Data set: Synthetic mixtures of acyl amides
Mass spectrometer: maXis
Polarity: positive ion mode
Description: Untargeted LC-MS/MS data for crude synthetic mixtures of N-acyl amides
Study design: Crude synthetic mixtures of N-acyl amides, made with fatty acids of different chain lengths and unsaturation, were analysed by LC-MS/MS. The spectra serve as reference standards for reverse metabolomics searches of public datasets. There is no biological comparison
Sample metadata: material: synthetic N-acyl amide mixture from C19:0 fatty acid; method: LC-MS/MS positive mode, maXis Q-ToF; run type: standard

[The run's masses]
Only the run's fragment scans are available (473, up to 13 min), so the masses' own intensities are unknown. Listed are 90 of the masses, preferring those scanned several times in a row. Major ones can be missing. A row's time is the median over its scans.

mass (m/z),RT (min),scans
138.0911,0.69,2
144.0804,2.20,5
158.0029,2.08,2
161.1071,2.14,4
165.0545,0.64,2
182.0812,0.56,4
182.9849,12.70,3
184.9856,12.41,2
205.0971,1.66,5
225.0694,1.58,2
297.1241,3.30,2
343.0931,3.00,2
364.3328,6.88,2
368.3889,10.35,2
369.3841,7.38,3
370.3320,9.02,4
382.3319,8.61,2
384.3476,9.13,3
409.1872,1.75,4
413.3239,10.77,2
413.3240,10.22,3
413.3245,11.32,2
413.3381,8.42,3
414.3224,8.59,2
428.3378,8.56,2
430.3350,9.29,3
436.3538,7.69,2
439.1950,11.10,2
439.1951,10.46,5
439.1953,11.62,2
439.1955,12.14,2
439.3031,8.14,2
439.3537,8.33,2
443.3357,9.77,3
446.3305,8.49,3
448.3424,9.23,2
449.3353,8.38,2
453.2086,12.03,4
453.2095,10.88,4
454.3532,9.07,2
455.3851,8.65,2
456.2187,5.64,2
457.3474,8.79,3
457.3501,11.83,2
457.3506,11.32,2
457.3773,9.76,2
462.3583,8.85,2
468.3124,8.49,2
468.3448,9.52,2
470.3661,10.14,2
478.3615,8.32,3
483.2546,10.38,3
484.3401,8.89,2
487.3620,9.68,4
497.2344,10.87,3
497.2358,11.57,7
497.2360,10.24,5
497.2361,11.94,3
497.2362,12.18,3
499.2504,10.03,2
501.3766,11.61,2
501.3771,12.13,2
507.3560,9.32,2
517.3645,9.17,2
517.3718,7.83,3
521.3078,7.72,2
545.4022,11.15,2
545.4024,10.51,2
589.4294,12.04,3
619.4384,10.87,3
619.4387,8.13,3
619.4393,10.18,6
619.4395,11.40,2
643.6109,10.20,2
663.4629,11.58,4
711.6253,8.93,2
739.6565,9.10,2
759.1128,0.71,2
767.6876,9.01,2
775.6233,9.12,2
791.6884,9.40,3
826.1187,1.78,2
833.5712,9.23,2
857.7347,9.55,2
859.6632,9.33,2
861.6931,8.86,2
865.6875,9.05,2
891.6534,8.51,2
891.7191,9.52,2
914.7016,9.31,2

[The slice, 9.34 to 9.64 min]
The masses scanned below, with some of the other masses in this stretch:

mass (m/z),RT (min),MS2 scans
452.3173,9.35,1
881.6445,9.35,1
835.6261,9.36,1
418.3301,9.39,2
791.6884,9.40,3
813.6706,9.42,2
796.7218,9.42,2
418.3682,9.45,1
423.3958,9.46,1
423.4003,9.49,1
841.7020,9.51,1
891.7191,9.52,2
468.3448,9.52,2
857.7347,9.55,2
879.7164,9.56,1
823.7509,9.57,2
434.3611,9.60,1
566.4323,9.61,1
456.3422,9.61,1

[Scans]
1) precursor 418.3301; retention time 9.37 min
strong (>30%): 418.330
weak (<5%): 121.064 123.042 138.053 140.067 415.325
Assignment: The ion is C26H44NO3+. This scan alone may not settle the call.

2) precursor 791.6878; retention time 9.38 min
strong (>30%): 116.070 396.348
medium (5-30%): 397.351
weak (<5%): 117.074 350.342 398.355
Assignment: Tentative composition C48H91N2O6+. This ion alone may not settle the call.
Peak assignments:
116.070 C5H10NO2+
396.348 C24H46NO3+

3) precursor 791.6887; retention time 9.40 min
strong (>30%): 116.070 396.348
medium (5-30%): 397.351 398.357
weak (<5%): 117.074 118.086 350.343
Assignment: Tentative composition C48H91N2O6+. This ion alone may not settle the call.
Peak assignments:
116.070 C5H10NO2+
396.348 C24H46NO3+

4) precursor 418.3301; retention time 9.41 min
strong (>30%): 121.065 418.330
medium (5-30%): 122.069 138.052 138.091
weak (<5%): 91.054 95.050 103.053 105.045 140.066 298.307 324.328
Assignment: The ion is C26H44NO3+. Class: Phenols.
Peak assignments:
121.065 C8H9O+
138.091 C8H12NO+
418.330 C26H44NO3+ (precursor)

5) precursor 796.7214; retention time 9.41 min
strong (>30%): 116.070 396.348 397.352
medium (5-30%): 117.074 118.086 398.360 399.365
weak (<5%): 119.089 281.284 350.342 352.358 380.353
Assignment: Tentative composition C48H95N2O6+. What was isolated is the M+1 isotope of that ion.

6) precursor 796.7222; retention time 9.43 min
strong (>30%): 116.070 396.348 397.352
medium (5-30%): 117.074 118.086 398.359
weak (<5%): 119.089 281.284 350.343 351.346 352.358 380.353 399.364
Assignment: Low-mass fragments fit 118.086 C5H12NO2+, 116.070 C5H10NO2+.

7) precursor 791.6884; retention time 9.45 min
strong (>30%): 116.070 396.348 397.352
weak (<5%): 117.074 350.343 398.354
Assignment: Tentative composition C48H91N2O6+. This ion alone may not settle the call.
Peak assignments:
116.070 C5H10NO2+

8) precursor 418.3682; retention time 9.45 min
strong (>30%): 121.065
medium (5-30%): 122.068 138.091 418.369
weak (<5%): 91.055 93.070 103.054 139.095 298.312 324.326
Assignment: The ion is C27H48NO2+. Class: Phenols.
Peak assignments:
121.065 C8H9O+
138.091 C8H12NO+
418.369 C27H48NO2+ (precursor)

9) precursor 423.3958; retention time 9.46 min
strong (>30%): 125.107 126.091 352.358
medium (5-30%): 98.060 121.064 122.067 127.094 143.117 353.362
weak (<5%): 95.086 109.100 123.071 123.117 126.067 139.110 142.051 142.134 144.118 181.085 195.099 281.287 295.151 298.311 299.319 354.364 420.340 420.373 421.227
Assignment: Ranked ion formulas (unconfirmed): C26H51N2O2+ 0.59. Top candidate: [M+H]+ of C26H50N2O2. Assuming C26H51N2O2+: fragments: 352.358 C23H46NO+, 143.117 C7H15N2O+, 126.091 C7H12NO+, 125.107 C7H13N2+, 121.064 C8H9O+, 98.060 C5H8NO+.

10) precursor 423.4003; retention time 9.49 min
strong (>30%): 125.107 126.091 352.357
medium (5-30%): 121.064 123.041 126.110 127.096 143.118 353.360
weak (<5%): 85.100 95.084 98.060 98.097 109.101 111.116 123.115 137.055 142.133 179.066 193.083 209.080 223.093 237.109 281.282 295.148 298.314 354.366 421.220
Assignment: Low-mass fragments fit 126.091 C7H12NO+, 125.107 C7H13N2+.

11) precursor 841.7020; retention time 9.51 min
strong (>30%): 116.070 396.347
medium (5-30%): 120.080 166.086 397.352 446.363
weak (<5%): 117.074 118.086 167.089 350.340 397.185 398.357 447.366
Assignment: Tentatively the lipid FA 22:1 amide of alanine (C25H47NO3, [2M+Na]+). This ion alone may not settle the call.
Peak assignments:
116.070 C5H10NO2+
120.080 C8H10N+
166.086 C9H12NO2+
396.347 C24H46NO3+
446.363 C28H48NO3+

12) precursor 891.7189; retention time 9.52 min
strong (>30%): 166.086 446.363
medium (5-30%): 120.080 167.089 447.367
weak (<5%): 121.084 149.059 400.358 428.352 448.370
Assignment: Tentative composition C56H95N2O6+. This ion alone may not settle the call.
Peak assignments:
120.080 C8H10N+
166.086 C9H12NO2+
446.363 C28H48NO3+

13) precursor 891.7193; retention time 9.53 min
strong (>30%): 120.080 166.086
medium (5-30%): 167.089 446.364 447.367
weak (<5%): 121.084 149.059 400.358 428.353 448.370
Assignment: Tentative composition C56H95N2O6+. This ion alone may not settle the call.
Peak assignments:
120.080 C8H10N+
166.086 C9H12NO2+
446.364 C28H48NO3+

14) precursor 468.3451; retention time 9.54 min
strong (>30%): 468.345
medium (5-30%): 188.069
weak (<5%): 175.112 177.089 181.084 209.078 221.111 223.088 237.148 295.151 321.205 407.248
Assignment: The ion is C28H47NNaO3+. This ion alone may not settle the call.

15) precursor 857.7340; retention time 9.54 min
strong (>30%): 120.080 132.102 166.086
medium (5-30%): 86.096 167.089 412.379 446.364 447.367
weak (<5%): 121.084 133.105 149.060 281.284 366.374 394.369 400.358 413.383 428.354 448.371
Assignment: Low-mass fragments fit 132.102 C6H14NO2+, 120.080 C8H10N+, 86.096 C5H12N+.

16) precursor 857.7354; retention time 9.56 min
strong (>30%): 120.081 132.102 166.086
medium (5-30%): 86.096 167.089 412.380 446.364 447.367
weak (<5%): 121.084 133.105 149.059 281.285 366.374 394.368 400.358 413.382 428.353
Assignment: Low-mass fragments fit 132.102 C6H14NO2+, 120.081 C8H10N+, 86.096 C5H12N+.

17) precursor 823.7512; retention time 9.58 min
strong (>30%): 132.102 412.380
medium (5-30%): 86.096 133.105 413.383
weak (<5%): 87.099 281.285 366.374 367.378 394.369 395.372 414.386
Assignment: C50H99N2O6+; most likely C25H49NO3 as [2M+H]+. No structure assigned. This ion alone may not settle the call.
Peak assignments:
86.096 C5H12N+
132.102 C6H14NO2+
366.374 C24H48NO+

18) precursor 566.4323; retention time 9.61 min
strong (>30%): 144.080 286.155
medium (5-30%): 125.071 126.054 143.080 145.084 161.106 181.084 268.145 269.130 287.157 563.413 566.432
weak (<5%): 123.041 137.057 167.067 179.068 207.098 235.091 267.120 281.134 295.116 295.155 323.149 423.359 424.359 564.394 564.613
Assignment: Low-mass fragments fit 161.106 C10H13N2+, 144.080 C10H10N+, 125.071 C6H9N2O+.

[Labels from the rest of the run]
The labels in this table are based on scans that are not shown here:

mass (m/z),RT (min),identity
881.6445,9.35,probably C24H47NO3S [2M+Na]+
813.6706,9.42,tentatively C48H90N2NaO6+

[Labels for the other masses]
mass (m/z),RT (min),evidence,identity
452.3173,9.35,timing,probably [M+Na]+ of the molecule that gives 881.6445 (C24H47NO3S)
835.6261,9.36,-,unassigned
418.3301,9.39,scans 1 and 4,probably C26H44NO3+
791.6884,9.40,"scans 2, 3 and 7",tentatively C48H91N2O6+
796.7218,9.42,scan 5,perhaps an isotope peak of C48H95N2O6+
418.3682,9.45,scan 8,C27H48NO2+
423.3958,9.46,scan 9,unassigned
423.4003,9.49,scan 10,unassigned
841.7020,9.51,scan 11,"tentatively FA 22:1 amide of alanine, C25H47NO3 [2M+Na]+"
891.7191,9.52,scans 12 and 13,tentatively C56H95N2O6+
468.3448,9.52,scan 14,probably C28H47NNaO3+
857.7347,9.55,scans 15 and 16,unassigned
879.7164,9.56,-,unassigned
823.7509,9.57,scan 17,probably C25H49NO3 [2M+H]+
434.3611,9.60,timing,probably [M+Na]+ of the molecule that gives 823.7509 (C25H49NO3)
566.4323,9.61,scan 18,unassigned
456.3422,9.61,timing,probably [M+2Na-H]+ of the molecule that gives 823.7509 (C25H49NO3)

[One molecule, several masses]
- At 9.35 min, 2 masses probably come from one molecule, C24H47NO3S: 881.6445 [2M+Na]+ and 452.3173 [M+Na]+.
- At 9.57 min, 3 masses probably come from one molecule, C25H49NO3: 823.7509 [2M+H]+, 434.3611 [M+Na]+ and 456.3422 [M+2Na-H]+.